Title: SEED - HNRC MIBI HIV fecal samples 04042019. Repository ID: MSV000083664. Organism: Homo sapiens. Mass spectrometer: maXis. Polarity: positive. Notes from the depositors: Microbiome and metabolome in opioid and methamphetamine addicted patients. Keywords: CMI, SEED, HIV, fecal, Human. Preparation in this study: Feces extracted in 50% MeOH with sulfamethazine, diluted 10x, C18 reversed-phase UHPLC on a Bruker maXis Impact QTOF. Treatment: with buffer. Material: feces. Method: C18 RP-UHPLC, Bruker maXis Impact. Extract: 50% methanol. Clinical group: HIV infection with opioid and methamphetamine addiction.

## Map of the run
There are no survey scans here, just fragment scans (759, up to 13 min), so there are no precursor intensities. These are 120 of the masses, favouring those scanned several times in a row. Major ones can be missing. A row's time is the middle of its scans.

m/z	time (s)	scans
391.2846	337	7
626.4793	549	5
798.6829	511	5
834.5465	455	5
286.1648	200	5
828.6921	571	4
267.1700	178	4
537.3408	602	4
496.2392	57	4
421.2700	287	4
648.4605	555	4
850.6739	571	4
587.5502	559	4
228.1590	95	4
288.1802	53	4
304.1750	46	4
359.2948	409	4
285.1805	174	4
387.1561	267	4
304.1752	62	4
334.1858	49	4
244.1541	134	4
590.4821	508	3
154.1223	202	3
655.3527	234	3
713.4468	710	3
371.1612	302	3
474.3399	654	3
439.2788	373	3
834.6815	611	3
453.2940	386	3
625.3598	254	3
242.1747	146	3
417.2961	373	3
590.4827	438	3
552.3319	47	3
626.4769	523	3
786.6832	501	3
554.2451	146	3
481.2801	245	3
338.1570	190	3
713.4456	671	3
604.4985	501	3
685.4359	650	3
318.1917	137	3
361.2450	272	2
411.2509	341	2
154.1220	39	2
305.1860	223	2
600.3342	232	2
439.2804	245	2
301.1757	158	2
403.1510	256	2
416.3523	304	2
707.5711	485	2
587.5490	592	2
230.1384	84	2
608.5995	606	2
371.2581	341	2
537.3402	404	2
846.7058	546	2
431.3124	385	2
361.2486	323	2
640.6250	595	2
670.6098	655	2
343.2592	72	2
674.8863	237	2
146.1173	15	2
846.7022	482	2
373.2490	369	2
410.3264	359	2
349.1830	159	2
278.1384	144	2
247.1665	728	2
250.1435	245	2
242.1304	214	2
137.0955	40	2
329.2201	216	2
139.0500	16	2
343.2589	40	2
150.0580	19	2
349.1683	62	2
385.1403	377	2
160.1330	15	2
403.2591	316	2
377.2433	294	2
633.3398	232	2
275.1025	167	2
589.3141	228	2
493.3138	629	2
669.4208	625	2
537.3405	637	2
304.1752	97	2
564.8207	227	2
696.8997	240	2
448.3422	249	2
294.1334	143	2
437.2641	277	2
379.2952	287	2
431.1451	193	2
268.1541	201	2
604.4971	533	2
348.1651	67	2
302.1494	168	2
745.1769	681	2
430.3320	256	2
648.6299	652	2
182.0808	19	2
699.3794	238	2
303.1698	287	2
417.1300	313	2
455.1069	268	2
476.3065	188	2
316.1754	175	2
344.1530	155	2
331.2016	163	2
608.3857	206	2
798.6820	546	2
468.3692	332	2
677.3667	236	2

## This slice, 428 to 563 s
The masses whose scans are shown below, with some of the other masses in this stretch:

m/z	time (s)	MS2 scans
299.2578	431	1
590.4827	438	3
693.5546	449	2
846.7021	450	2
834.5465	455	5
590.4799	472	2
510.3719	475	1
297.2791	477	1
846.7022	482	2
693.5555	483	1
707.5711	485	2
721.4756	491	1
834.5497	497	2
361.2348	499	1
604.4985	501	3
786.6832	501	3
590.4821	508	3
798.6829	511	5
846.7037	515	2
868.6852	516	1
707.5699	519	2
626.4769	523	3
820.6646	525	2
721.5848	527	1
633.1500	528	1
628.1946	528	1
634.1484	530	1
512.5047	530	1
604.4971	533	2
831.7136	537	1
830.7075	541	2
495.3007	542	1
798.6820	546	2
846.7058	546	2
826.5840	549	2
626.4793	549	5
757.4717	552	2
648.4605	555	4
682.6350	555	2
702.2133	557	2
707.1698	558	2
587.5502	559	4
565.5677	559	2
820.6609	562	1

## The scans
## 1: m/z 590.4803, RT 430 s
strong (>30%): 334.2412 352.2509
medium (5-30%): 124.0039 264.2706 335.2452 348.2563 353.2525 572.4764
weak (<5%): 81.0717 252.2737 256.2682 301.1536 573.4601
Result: Ion C33H68NO5S+, likely [M+H]+ of C33H67NO5S; structure open. Class: Fatty Acyls. This scan alone may not settle the call.
Ranked candidates for C33H67NO5S [M+H]+:
- 2-(hexadecanoylamino)-3-hydroxyheptadecane-1-sulfonic acid, CCCCCCCCCCCCCCCC(=O)NC(CS(=O)(=O)O)C(O)CCCCCCCCCCCCCC: 0.17
- something else: 0.83
Fragment ions:
- 334.2412: C17H36NO3S+
- 348.2563: C18H38NO3S+
- 352.2509: C17H38NO4S+

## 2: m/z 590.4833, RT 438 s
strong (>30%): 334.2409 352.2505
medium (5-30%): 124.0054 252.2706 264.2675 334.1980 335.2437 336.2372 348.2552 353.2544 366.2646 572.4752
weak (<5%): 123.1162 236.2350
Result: Ion C33H68NO5S+, likely [M+H]+ of C33H67NO5S; structure open. Class: Fatty Acyls.
Ranked candidates for C33H67NO5S [M+H]+:
- 2-(hexadecanoylamino)-3-hydroxyheptadecane-1-sulfonic acid, CCCCCCCCCCCCCCCC(=O)NC(CS(=O)(=O)O)C(O)CCCCCCCCCCCCCC: 0.18
- something else: 0.82
Fragment ions:
- 123.1162: C9H15+
- 124.0054: C2H6NO3S+
- 264.2675: C18H34N+
- 334.2409: C17H36NO3S+
- 348.2552: C18H38NO3S+
- 352.2505: C17H38NO4S+

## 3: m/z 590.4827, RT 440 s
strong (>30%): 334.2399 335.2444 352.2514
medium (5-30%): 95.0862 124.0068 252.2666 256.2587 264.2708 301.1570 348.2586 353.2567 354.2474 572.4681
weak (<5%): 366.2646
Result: Ion C33H68NO5S+, likely [M+H]+ of C33H67NO5S; structure open. This scan alone may not settle the call.
Ranked candidates for C33H67NO5S [M+H]+:
- 2-(hexadecanoylamino)-3-hydroxyheptadecane-1-sulfonic acid, CCCCCCCCCCCCCCCC(=O)NC(CS(=O)(=O)O)C(O)CCCCCCCCCCCCCC: 0.17
- something else: 0.83
Fragment ions:
- 95.0862: C7H11+
- 124.0068: C2H6NO3S+
- 334.2399: C17H36NO3S+
- 352.2514: C17H38NO4S+
- 572.4681: C33H66NO4S+

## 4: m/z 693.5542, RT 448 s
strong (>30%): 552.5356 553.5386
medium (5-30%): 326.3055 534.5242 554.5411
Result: Lipid PE-Cer 35:0;O3 (C37H77N2O7P, [M+H]+); chains and positions are not fixed.
Fragment ions:
- 326.3055: C20H40NO2+
- 534.5242: C35H68NO2+
- 552.5356: C35H70NO3+

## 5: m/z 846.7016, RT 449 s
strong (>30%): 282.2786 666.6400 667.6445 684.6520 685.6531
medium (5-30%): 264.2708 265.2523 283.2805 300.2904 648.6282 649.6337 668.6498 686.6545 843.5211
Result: Ion C48H96NO10+, likely [M+H]+ of C48H95NO10; structure open. Class: Sphingolipids.
Fragment ions:
- 265.2523: C18H33O+
- 282.2786: C18H36NO+
- 300.2904: C18H38NO2+
- 648.6282: C42H82NO3+
- 666.6400: C42H84NO4+
- 684.6520: C42H86NO5+

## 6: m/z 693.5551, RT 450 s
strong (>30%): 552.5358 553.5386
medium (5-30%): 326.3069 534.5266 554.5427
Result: Lipid PE-Cer 35:0;O3 (C37H77N2O7P, [M+H]+); chains and positions are not fixed.
Fragment ions:
- 552.5358: C35H70NO3+

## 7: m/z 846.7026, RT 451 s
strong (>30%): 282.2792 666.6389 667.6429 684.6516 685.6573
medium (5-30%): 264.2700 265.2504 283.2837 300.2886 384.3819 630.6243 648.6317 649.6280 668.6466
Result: Ion C48H96NO10+, likely [M+H]+ of C48H95NO10; structure open.
Fragment ions:
- 282.2792: C18H36NO+
- 300.2886: C18H38NO2+
- 384.3819: C24H50NO2+
- 649.6280: C46H81O+
- 666.6389: C42H84NO4+
- 684.6516: C42H86NO5+

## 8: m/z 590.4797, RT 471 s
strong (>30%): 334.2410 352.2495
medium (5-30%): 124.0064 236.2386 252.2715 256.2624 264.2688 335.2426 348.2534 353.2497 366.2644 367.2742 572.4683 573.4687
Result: Ion C33H68NO5S+, likely [M+H]+ of C33H67NO5S; structure open.
Fragment ions:
- 124.0064: C2H6NO3S+
- 256.2624: C16H34NO+
- 264.2688: C18H34N+
- 334.2410: C17H36NO3S+
- 352.2495: C17H38NO4S+
- 572.4683: C33H66NO4S+

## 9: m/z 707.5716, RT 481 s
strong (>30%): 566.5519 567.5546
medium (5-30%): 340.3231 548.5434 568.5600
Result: Lipid PE-Cer 36:0;O3 (C38H79N2O7P, [M+H]+); chains and positions are not fixed.
Fragment ions:
- 566.5519: C36H72NO3+

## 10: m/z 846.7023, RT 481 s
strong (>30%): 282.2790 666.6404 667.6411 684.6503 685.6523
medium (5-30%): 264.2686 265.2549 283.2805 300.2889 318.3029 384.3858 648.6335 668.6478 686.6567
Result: Ion C48H96NO10+, likely [M+H]+ of C48H95NO10; structure open.
Fragment ions:
- 264.2686: C18H34N+
- 282.2790: C18H36NO+
- 300.2889: C18H38NO2+
- 666.6404: C42H84NO4+
- 684.6503: C42H86NO5+

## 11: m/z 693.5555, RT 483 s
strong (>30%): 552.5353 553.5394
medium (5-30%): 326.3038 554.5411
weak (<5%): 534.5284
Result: Lipid PE-Cer 35:0;O3 (C37H77N2O7P, [M+H]+); chains and positions are not fixed.
Fragment ions:
- 326.3038: C20H40NO2+
- 552.5353: C35H70NO3+

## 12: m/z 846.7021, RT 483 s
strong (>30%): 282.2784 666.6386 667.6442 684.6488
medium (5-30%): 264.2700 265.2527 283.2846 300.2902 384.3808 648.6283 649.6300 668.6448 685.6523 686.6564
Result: Ion C48H96NO10+, likely [M+H]+ of C48H95NO10; structure open.
Fragment ions:
- 265.2527: C18H33O+
- 282.2784: C18H36NO+
- 300.2902: C18H38NO2+
- 648.6283: C42H82NO3+
- 666.6386: C42H84NO4+
- 684.6488: C42H86NO5+

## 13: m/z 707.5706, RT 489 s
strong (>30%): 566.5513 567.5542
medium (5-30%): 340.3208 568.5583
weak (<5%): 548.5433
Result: Lipid PE-Cer 36:0;O3 (C38H79N2O7P, [M+H]+); chains and positions are not fixed.
Fragment ions:
- 340.3208: C21H42NO2+
- 566.5513: C36H72NO3+

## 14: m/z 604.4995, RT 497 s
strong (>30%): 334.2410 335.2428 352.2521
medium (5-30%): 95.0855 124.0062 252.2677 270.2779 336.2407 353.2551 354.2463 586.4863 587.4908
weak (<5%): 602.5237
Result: Ion C34H70NO5S+, likely [M+H]+ of C34H69NO5S; structure open.
Ranked candidates for C34H69NO5S [M+H]+:
- 2-(heptadecanoylamino)-3-hydroxyheptadecane-1-sulfonic acid, CCCCCCCCCCCCCCCCC(=O)NC(CS(=O)(=O)O)C(O)CCCCCCCCCCCCCC: 0.18
- something else: 0.82
Fragment ions:
- 95.0855: C7H11+
- 124.0062: C2H6NO3S+
- 252.2677: C17H34N+
- 270.2779: C17H36NO+
- 334.2410: C17H36NO3S+
- 352.2521: C17H38NO4S+
- 586.4863: C34H68NO4S+

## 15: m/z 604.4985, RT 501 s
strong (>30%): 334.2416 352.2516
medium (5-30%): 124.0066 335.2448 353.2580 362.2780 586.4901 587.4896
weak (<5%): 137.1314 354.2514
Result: Ion C34H70NO5S+, likely [M+H]+ of C34H69NO5S; structure open. Class: Fatty Acyls.
Ranked candidates for C34H69NO5S [M+H]+:
- 2-(heptadecanoylamino)-3-hydroxyheptadecane-1-sulfonic acid, CCCCCCCCCCCCCCCCC(=O)NC(CS(=O)(=O)O)C(O)CCCCCCCCCCCCCC: 0.18
- something else: 0.82
Fragment ions:
- 124.0066: C2H6NO3S+
- 137.1314: C10H17+
- 334.2416: C17H36NO3S+
- 352.2516: C17H38NO4S+

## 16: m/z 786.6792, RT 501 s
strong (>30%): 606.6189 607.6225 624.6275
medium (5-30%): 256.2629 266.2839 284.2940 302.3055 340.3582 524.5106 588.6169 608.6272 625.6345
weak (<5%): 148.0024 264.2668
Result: Ion C46H92NO8+, likely [M+H]+ of C46H91NO8; structure open.
Fragment ions:
- 256.2629: C16H34NO+
- 264.2668: C18H34N+
- 266.2839: C18H36N+
- 284.2940: C18H38NO+
- 302.3055: C18H40NO2+
- 340.3582: C22H46NO+
- 606.6189: C40H80NO2+
- 624.6275: C40H82NO3+

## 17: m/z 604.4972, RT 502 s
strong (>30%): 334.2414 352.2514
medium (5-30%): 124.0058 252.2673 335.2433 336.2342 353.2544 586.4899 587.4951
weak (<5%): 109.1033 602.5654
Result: Ion C34H70NO5S+, likely [M+H]+ of C34H69NO5S; structure open.
Ranked candidates for C34H69NO5S [M+H]+:
- 2-(heptadecanoylamino)-3-hydroxyheptadecane-1-sulfonic acid, CCCCCCCCCCCCCCCCC(=O)NC(CS(=O)(=O)O)C(O)CCCCCCCCCCCCCC: 0.18
- something else: 0.82
Fragment ions:
- 124.0058: C2H6NO3S+
- 252.2673: C17H34N+
- 334.2414: C17H36NO3S+
- 352.2514: C17H38NO4S+

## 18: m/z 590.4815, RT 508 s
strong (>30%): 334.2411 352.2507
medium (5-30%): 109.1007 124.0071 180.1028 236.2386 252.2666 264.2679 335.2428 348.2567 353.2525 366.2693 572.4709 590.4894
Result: Ion C33H68NO5S+, likely [M+H]+ of C33H67NO5S; structure open.
Fragment ions:
- 109.1007: C8H13+
- 264.2679: C18H34N+
- 334.2411: C17H36NO3S+
- 348.2567: C18H38NO3S+
- 352.2507: C17H38NO4S+
- 572.4709: C33H66NO4S+

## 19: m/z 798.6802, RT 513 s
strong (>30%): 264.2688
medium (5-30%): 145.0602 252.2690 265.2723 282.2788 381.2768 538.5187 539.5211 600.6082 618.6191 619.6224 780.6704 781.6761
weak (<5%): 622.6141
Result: Fragments are those of a hexosylceramide. Mass fits HexCer 18:1;O2/23:0, C47H91NO8, as [M+H]+.
Fragment ions:
- 252.2690: C17H34N+
- 264.2688: C18H34N+
- 282.2788: C18H36NO+
- 381.2768: C26H37O2+
- 538.5187: C34H68NO3+
- 600.6082: C41H78NO+
- 618.6191: C41H80NO2+
- 622.6141: C40H80NO3+
- 780.6704: C47H90NO7+

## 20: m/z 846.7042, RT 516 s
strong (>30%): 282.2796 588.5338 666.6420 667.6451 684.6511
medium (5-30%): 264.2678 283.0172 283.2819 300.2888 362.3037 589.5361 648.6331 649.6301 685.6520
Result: The ion is C48H96NO10+.
Fragment ions:
- 264.2678: C18H34N+
- 282.2796: C18H36NO+
- 300.2888: C18H38NO2+
- 362.3037: C23H40NO2+
- 649.6301: C46H81O+
- 684.6511: C42H86NO5+

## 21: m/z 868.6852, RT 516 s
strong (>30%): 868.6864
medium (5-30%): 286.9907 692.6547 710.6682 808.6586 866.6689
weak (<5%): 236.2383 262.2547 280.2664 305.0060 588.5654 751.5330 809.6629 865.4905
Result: The ion is C48H95NNaO10+. This ion alone may not settle the call.

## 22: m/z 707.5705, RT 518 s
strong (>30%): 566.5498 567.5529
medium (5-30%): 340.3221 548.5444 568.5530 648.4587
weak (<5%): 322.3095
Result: Lipid PE-Cer 36:0;O3 (C38H79N2O7P, [M+H]+); chains and positions are not fixed.
Fragment ions:
- 322.3095: C21H40NO+
- 340.3221: C21H42NO2+
- 566.5498: C36H72NO3+

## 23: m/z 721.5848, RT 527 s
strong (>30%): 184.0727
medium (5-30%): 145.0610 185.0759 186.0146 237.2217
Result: Tentative composition C39H82N2O7P+.
Fragment ions:
- 145.0610: C5H9N2O3+
- 184.0727: C5H15NO4P+
- 237.2217: C16H29O+

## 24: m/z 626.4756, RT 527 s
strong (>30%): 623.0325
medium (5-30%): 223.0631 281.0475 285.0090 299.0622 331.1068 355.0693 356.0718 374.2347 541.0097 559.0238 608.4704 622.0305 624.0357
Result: Tentative composition C34H69NNaO5S+. This ion alone may not settle the call. Much of the strong signal is not assigned to this ion.

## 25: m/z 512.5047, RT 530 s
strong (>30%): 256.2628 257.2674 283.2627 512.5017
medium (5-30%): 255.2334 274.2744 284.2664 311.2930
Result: The ion is C32H66NO3+.
Fragment ions:
- 256.2628: C16H34NO+
- 274.2744: C16H36NO2+
- 283.2627: C18H35O2+
- 311.2930: C20H39O2+
- 512.5017: C32H66NO3+ (precursor)

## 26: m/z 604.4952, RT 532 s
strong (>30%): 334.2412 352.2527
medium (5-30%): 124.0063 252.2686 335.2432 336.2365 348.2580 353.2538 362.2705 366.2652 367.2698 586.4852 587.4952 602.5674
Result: Ion C34H70NO5S+, likely [M+H]+ of C34H69NO5S; structure open.
Ranked candidates for C34H69NO5S [M+H]+:
- 2-(heptadecanoylamino)-3-hydroxyheptadecane-1-sulfonic acid, CCCCCCCCCCCCCCCCC(=O)NC(CS(=O)(=O)O)C(O)CCCCCCCCCCCCCC: 0.18
- something else: 0.82
Fragment ions:
- 124.0063: C2H6NO3S+
- 252.2686: C17H34N+
- 334.2412: C17H36NO3S+
- 352.2527: C17H38NO4S+
- 362.2705: C19H40NO3S+
- 366.2652: C18H40NO4S+
- 586.4852: C34H68NO4S+

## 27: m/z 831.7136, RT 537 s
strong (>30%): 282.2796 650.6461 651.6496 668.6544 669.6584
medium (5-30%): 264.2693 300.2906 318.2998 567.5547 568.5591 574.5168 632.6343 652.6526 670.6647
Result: Probably HexCer 42:0;O3, C48H95NO9, as [M+H]+. The selected precursor is its M+1 isotope peak.

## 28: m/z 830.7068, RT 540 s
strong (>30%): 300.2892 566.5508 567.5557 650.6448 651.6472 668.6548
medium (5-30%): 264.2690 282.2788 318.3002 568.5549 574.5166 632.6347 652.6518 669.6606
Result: Ion C48H96NO9+, likely [M+H]+ of C48H95NO9; structure open.
Fragment ions:
- 264.2690: C18H34N+
- 282.2788: C18H36NO+
- 300.2892: C18H38NO2+
- 318.3002: C18H40NO3+
- 566.5508: C36H72NO3+
- 632.6347: C42H82NO2+
- 650.6448: C42H84NO3+
- 668.6548: C42H86NO4+

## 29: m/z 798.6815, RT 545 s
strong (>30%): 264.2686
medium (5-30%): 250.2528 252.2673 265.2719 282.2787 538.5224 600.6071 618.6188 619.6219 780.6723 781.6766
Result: hexosylceramide; HexCer 18:1;O2/23:0; C47H91NO8; [M+H]+.
Fragment ions:
- 250.2528: C17H32N+
- 252.2673: C17H34N+
- 264.2686: C18H34N+
- 282.2787: C18H36NO+
- 600.6071: C41H78NO+
- 618.6188: C41H80NO2+
- 780.6723: C47H90NO7+

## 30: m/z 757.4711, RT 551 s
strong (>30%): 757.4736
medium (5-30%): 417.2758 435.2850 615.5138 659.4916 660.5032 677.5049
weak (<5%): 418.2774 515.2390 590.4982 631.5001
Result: Losses from the precursor: HPO3 to 677.5049, H3PO4 to 659.4916.

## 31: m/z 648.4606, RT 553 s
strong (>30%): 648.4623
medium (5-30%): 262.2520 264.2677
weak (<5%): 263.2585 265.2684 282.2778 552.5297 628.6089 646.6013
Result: Candidate ion formulas, none certain: C41H62NO5+, score 0.18.

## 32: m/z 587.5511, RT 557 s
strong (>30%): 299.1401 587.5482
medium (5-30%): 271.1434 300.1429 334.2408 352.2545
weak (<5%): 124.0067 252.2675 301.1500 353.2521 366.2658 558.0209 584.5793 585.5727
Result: The ion is C36H72N2NaO2+. This ion alone may not settle the call.

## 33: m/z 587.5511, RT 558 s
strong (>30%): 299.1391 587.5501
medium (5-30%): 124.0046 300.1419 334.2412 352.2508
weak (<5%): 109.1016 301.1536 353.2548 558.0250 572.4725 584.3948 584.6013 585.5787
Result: The ion is C36H72N2NaO2+. This ion alone may not settle the call.

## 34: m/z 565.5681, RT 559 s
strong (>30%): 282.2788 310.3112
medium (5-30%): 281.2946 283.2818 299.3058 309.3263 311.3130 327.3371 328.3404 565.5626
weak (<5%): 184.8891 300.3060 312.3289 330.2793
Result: Likely N-[2-(hexadecanoylamino)ethyl]octadecanamide, CCCCCCCCCCCCCCCCCC(=O)NCCNC(=O)CCCCCCCCCCCCCCC or a close isomer (C36H72N2O2, [M+H]+).
Fragment ions:
- 281.2946: C18H37N2+
- 282.2788: C18H36NO+
- 299.3058: C18H39N2O+
- 309.3263: C20H41N2+
- 310.3112: C20H40NO+
- 327.3371: C20H43N2O+
- 565.5626: C36H73N2O2+ (precursor)

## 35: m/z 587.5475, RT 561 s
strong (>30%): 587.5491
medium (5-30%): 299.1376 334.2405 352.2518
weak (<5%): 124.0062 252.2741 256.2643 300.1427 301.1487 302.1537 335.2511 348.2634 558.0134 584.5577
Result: Elutes with scan 34, and together they fit one molecule, C36H72N2O2, as [M+H]+ there and [M+Na]+ here. So this ion is probably C36H72N2NaO2+.

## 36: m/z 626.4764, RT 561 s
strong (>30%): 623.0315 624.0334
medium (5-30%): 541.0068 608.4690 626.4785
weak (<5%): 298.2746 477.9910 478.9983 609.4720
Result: The ion is C34H69NNaO5S+. This ion alone may not settle the call. Much of the strong signal is not assigned to this ion.

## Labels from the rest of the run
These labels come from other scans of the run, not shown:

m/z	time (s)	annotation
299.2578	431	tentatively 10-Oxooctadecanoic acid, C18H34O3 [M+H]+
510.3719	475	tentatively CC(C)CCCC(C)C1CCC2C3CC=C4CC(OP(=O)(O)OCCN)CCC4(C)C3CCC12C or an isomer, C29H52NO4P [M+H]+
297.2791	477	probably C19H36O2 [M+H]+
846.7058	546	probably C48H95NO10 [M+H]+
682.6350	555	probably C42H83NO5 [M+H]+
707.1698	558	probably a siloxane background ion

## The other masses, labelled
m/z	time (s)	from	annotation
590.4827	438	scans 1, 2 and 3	probably C33H67NO5S [M+H]+
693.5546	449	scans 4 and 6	PE-Cer 35:0;O3, C37H77N2O7P [M+H]+
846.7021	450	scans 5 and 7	probably C48H95NO10 [M+H]+
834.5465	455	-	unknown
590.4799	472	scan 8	probably C33H67NO5S [M+H]+
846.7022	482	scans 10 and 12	probably C48H95NO10 [M+H]+
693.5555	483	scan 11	PE-Cer 35:0;O3, C37H77N2O7P [M+H]+
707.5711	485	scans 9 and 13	PE-Cer 36:0;O3, C38H79N2O7P [M+H]+
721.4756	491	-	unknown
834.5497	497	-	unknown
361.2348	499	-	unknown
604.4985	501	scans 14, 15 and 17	probably C34H69NO5S [M+H]+
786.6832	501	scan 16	probably C46H91NO8 [M+H]+
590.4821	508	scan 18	probably C33H67NO5S [M+H]+
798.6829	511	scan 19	HexCer 18:1;O2/23:0, C47H91NO8 [M+H]+
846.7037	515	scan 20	C48H96NO10+
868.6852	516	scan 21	probably C48H95NNaO10+
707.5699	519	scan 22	PE-Cer 36:0;O3, C38H79N2O7P [M+H]+
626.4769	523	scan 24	tentatively C34H69NNaO5S+ (the spectrum may be mixed)
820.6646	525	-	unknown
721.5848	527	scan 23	tentatively C39H82N2O7P+
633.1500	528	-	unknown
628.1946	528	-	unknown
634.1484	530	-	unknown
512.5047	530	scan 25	C32H66NO3+
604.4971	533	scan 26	probably C34H69NO5S [M+H]+
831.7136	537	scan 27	perhaps an isotope peak of C48H96NO9+
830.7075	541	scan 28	probably C48H95NO9 [M+H]+
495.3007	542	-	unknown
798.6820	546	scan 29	HexCer 18:1;O2/23:0, C47H91NO8 [M+H]+
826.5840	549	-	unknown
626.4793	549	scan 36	probably C34H69NNaO5S+ (the spectrum may be mixed)
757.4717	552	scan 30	unknown
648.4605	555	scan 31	unknown
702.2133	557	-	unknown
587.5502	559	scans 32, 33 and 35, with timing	probably [M+Na]+ of the molecule that gives 565.5677 (likely N-[2-(hexadecanoylamino)ethyl]octadecanamide or an isomer), usually a lab contaminant
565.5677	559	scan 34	likely N-[2-(hexadecanoylamino)ethyl]octadecanamide or an isomer, C36H72N2O2 [M+H]+, usually a lab contaminant
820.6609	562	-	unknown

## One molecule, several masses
- At 559 s, 2 masses probably come from one molecule, likely N-[2-(hexadecanoylamino)ethyl]octadecanamide or an isomer (C36H72N2O2), usually a lab contaminant: 565.5677 [M+H]+ and 587.5502 [M+Na]+.